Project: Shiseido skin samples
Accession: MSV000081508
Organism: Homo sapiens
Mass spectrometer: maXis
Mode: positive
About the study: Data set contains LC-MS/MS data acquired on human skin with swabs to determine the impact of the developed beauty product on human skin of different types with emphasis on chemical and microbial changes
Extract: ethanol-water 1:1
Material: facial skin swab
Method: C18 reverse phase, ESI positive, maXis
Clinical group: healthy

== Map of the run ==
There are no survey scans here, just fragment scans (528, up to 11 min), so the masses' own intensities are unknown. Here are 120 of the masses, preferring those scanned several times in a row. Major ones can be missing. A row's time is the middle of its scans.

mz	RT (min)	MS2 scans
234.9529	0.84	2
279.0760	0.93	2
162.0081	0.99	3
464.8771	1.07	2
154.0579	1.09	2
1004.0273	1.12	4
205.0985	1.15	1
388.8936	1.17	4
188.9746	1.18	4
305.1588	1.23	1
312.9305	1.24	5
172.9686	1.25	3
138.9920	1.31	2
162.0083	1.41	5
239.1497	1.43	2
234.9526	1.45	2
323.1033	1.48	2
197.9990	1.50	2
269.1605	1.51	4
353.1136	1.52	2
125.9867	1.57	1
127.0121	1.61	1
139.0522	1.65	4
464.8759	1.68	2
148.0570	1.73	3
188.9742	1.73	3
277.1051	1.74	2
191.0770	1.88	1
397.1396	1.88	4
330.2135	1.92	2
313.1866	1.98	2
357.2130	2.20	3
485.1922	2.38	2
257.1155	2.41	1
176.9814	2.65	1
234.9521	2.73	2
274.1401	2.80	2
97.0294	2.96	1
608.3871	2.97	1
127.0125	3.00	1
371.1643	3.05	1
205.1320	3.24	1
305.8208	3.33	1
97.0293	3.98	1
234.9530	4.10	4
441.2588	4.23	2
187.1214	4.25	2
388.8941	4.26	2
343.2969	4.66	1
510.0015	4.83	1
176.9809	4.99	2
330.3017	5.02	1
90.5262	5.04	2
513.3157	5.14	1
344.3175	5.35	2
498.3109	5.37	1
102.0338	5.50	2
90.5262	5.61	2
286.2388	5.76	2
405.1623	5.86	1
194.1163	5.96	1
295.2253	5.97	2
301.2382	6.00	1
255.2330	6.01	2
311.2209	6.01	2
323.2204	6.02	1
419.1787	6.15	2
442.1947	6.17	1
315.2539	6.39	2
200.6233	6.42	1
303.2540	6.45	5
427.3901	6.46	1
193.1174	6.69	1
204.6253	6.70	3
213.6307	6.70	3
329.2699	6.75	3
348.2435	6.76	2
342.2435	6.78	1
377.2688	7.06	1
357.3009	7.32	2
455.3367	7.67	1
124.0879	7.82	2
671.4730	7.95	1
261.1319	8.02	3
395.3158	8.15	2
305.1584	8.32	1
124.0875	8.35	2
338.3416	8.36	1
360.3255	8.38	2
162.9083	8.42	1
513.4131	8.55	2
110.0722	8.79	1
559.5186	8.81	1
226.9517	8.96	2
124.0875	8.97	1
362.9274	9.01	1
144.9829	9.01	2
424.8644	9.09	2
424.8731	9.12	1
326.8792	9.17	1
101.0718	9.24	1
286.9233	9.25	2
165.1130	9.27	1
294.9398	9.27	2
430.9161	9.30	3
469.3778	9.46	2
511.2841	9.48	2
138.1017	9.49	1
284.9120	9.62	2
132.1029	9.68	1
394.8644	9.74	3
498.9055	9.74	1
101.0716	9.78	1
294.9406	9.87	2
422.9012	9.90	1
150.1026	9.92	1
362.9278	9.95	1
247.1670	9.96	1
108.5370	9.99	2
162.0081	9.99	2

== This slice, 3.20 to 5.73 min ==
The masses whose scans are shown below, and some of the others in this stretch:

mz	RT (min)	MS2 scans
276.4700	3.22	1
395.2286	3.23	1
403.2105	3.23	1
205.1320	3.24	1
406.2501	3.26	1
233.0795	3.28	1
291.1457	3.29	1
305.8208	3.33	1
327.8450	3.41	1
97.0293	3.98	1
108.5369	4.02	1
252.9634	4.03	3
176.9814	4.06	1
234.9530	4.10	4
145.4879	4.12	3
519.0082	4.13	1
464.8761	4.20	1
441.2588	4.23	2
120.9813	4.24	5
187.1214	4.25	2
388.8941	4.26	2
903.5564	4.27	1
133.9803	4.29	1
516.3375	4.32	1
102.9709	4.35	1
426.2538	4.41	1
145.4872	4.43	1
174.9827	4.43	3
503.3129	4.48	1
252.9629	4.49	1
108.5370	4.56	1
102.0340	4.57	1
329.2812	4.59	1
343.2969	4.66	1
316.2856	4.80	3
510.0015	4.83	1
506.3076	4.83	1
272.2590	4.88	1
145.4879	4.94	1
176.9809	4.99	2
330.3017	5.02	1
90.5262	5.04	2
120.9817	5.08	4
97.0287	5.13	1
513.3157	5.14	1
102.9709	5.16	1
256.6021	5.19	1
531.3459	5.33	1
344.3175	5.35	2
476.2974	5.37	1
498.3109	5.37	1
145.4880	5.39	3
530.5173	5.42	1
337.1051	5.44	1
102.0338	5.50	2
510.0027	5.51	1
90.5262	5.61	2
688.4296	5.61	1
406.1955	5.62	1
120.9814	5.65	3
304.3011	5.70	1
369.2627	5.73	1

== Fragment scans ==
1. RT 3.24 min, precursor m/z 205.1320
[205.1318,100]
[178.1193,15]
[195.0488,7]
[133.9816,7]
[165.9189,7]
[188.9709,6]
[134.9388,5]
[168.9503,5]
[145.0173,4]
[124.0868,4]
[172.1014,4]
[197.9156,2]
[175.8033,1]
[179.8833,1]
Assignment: The ion is C10H18N2NaO+. A better scan would help confirm this.

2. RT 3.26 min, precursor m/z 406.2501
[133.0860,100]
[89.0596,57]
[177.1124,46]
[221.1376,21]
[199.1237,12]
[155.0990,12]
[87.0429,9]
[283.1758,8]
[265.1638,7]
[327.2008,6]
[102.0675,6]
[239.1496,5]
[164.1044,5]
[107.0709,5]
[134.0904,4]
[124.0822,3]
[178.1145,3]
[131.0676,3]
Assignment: Unknown.

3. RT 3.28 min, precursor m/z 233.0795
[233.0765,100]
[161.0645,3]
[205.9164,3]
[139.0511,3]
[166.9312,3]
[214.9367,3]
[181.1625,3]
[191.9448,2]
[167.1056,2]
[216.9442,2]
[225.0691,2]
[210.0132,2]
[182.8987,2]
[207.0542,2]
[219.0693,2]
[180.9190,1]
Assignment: Best ion formula, uncertain: C11H14NaO4+. Another ion of the same compound would help confirm this.

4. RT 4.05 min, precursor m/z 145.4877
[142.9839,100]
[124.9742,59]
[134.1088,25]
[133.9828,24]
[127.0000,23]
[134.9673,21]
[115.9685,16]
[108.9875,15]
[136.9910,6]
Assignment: Reads as inorganic or metal-containing ion. A better scan would help confirm this. Confidence 0.72.

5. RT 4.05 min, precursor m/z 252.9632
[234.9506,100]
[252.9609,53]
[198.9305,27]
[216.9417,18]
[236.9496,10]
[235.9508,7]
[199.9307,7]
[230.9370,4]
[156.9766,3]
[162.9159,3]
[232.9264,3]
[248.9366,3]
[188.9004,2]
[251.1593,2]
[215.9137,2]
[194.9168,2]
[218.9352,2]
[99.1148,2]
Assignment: Reads as inorganic or metal-containing ion. Confidence 0.80.

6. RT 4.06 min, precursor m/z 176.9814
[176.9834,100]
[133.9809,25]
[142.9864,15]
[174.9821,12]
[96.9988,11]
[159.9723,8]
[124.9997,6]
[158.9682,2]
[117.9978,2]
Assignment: Reads as inorganic or metal-containing ion. Confidence 0.80.

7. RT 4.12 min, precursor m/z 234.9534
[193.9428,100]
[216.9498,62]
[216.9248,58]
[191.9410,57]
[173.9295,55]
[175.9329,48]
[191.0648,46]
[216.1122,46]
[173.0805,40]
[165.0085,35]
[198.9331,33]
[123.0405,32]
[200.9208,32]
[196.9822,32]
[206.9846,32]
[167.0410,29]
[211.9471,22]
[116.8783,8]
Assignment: Reads as inorganic or metal-containing ion. A better scan would help confirm this. Confidence 0.65.

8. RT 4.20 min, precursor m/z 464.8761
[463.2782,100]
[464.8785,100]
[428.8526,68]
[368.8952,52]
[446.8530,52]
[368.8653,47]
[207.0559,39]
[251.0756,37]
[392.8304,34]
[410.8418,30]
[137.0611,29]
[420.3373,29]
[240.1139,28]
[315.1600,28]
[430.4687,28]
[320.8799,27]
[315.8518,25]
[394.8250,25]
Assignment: Losses from the precursor: 2 H2O to 428.8526, 3 H2O to 410.8418.

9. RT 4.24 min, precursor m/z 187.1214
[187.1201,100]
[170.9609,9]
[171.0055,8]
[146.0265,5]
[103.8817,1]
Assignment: Best ion formula, uncertain: C10H16N2Na+. Another ion of the same compound would help confirm this.

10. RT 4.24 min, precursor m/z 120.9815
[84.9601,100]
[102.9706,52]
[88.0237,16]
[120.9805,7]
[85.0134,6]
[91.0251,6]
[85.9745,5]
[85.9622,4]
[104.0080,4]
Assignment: Reads as calcium adduct ion (CaCH5O4+). A better scan would help confirm this. Confidence 0.80.

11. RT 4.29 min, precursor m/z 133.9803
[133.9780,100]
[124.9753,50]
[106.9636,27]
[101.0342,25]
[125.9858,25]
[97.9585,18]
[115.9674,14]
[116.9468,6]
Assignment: Reads as inorganic or metal-containing ion. A better scan would help confirm this. Confidence 0.76.

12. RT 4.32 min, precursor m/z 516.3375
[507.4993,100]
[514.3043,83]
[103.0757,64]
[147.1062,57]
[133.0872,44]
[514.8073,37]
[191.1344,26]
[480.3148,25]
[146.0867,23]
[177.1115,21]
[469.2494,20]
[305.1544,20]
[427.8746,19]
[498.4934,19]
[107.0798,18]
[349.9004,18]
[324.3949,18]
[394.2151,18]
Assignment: Losses from the precursor: 2 H2O to 480.3148.

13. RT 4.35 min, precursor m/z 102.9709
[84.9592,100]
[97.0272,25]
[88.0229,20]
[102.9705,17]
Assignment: Reads as inorganic or metal-containing ion. A better scan would help confirm this. Confidence 0.78.

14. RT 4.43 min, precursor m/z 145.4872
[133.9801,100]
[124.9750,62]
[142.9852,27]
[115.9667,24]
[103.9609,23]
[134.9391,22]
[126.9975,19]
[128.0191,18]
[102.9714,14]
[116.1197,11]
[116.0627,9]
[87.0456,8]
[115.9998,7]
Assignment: Reads as inorganic or metal-containing ion. Confidence 0.80.

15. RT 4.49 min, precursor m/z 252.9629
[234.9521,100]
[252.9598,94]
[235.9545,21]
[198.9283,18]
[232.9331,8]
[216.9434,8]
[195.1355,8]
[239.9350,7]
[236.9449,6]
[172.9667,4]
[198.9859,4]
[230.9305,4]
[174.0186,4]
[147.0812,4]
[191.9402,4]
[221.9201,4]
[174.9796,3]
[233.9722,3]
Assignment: Reads as inorganic or metal-containing ion. Confidence 0.80.

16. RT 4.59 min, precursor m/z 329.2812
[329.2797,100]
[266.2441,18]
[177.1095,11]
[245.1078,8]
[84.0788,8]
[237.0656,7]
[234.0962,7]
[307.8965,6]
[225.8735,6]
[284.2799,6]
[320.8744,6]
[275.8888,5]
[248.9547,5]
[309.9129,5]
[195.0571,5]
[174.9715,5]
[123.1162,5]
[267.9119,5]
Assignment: Best ion formula, uncertain: C18H37N2O3+. A better scan would help confirm this.

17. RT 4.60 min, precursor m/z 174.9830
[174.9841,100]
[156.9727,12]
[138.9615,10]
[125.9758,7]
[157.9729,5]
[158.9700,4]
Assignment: Reads as inorganic or metal-containing ion. A better scan would help confirm this. Confidence 0.77.

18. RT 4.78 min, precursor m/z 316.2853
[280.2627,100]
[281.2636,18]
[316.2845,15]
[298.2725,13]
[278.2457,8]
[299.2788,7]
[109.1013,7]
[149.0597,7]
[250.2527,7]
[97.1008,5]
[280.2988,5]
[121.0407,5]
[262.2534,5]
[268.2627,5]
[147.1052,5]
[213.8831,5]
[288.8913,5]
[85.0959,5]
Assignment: C18H38NO3+; most likely C18H37NO3 as [M+H]+. No structure assigned. Confidence 0.81.
Ranked candidates for C18H37NO3 [M+H]+: Prosopine, CC(O)CCCCCCCCCCC1CCC(O)C(CO)N1: 21%; 2-(hydroxymethyl)-5-tridecylpyrrolidine-3,4-diol, CCCCCCCCCCCCCC1NC(CO)C(O)C1O: 4%; none of these: 75%
Annotated peaks: 97.1008 C7H13+; 109.1013 C8H13+; 250.2527 C17H32N+; 262.2534 C18H32N+ (3 H2O lost); 268.2627 C17H34NO+ (CH4O2 lost); 280.2627 C18H34NO+ (2 H2O lost); 298.2725 C18H36NO2+ (H2O lost); 316.2845 precursor

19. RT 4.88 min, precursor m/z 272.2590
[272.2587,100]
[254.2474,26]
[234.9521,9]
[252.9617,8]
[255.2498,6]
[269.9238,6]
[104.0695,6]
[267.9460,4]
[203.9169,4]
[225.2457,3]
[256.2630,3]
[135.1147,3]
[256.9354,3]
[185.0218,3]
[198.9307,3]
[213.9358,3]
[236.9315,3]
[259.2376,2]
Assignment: Best ion formula, uncertain: C16H34NO2+.

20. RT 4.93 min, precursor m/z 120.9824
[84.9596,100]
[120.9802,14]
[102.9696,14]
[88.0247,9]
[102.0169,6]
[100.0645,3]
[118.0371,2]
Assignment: Reads as inorganic or metal-containing ion. A better scan would help confirm this. Confidence 0.76.

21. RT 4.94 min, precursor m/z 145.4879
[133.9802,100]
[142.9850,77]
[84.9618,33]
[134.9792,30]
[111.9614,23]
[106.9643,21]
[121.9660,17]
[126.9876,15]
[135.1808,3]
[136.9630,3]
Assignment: Reads as inorganic or metal-containing ion. Confidence 0.80.

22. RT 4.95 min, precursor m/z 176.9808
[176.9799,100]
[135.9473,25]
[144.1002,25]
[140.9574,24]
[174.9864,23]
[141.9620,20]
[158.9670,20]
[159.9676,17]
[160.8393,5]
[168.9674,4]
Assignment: Reads as inorganic or metal-containing ion. A better scan would help confirm this. Confidence 0.73.

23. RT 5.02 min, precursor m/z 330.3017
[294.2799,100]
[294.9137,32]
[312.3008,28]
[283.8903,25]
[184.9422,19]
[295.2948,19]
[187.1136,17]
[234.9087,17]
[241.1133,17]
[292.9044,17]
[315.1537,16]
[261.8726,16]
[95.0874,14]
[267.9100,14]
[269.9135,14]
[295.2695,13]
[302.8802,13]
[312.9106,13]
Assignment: Best ion formula, uncertain: C19H40NO3+. Some main peaks are unassigned, so the spectrum may be mixed.

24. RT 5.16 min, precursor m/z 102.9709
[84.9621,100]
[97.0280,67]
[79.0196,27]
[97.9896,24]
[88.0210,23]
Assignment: Reads as inorganic or metal-containing ion. A better scan would help confirm this. Confidence 0.72.

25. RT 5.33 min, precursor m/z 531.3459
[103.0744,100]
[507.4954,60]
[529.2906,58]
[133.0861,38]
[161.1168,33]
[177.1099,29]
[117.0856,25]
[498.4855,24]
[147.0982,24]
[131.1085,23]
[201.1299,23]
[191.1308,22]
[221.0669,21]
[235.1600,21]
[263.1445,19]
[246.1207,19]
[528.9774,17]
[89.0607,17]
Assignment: No annotation.

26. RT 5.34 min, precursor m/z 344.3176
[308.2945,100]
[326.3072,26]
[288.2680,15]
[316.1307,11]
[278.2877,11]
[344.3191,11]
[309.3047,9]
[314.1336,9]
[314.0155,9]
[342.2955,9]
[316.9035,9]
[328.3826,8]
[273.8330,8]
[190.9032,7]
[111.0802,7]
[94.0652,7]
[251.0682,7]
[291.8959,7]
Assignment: A weak lead: Cer 20:0;O2, C20H41NO3, [M+H]+. Confidence 0.58.
Annotated peaks: 94.0652 C6H8N+; 111.0802 C7H11O+; 278.2877 C19H36N+; 308.2945 C20H38NO+ (2 H2O lost); 326.3072 C20H40NO2+ (H2O lost); 344.3191 precursor

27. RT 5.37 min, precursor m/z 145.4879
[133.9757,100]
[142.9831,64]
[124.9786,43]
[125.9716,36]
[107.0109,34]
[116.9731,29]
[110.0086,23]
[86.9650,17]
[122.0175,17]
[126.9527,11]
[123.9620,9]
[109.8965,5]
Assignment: Reads as inorganic or metal-containing ion. A better scan would help confirm this. Confidence 0.77.

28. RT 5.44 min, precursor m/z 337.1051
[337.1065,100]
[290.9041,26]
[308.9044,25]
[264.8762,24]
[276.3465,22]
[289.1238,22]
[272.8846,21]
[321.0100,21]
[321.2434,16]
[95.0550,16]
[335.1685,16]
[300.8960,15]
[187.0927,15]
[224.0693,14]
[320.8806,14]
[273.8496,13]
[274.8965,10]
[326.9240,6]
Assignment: Best ion formula, uncertain: C18H18NaO5+. Another ion of the same compound would help confirm this. Some main peaks are unassigned, so the spectrum may be mixed.

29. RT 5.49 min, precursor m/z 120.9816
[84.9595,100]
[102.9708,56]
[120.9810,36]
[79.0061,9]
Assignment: Reads as inorganic or metal-containing ion. A better scan would help confirm this. Confidence 0.78.

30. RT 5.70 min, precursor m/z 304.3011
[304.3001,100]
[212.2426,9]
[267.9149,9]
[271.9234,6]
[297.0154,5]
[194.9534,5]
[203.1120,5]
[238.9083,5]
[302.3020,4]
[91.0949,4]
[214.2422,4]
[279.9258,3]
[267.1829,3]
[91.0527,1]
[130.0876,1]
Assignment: Best ion formula, uncertain: C21H38N+.

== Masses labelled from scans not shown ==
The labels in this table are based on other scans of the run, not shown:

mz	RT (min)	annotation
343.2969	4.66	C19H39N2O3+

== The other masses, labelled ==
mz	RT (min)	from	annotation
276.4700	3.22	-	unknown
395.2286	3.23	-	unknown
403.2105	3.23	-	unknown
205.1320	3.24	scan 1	probably C10H18N2NaO+
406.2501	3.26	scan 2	unknown
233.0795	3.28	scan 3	tentatively C11H14NaO4+
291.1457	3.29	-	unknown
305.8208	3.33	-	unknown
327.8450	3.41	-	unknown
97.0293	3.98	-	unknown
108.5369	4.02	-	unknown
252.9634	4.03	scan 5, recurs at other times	probably an inorganic or metal-containing ion (perhaps background, or a peak's tail)
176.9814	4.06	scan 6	probably an inorganic or metal-containing ion
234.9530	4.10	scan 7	probably an inorganic or metal-containing ion
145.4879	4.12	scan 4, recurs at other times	probably an inorganic or metal-containing ion (perhaps background, or a peak's tail)
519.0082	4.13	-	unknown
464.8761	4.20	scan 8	unknown
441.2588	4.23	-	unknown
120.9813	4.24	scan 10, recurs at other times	probably a calcium adduct ion (perhaps background, or a peak's tail)
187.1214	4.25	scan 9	tentatively C10H16N2Na+
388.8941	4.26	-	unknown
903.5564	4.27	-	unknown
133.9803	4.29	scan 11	probably an inorganic or metal-containing ion
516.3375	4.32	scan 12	unknown
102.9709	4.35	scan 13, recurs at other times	probably an inorganic or metal-containing ion (perhaps background, or a peak's tail)
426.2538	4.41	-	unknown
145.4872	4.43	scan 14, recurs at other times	probably an inorganic or metal-containing ion (perhaps background, or a peak's tail)
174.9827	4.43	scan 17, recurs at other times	probably an inorganic or metal-containing ion (perhaps background, or a peak's tail)
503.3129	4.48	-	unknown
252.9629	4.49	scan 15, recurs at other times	probably an inorganic or metal-containing ion (perhaps background, or a peak's tail)
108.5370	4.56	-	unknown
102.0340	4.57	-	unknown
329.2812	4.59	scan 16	tentatively C18H37N2O3+
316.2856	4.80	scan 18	probably C18H37NO3 [M+H]+
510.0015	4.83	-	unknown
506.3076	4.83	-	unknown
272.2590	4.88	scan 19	tentatively C16H34NO2+
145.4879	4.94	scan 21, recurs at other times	probably an inorganic or metal-containing ion (perhaps background, or a peak's tail)
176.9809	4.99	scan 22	probably an inorganic or metal-containing ion
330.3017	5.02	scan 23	tentatively C19H40NO3+ (the spectrum may be mixed)
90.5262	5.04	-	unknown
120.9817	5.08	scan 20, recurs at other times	probably an inorganic or metal-containing ion (perhaps background, or a peak's tail)
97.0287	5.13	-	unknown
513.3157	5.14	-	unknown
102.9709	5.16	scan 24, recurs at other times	probably an inorganic or metal-containing ion (perhaps background, or a peak's tail)
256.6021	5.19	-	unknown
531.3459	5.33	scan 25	unknown
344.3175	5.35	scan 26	tentatively Cer 20:0;O2, C20H41NO3 [M+H]+
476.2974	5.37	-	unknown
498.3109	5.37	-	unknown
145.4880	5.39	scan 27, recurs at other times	probably an inorganic or metal-containing ion (perhaps background, or a peak's tail)
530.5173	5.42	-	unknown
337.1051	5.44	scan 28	tentatively C18H18NaO5+ (the spectrum may be mixed)
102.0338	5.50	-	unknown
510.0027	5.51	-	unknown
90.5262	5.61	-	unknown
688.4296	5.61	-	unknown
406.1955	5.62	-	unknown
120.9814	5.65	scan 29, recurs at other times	probably an inorganic or metal-containing ion (perhaps background, or a peak's tail)
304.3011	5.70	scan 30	tentatively C21H38N+
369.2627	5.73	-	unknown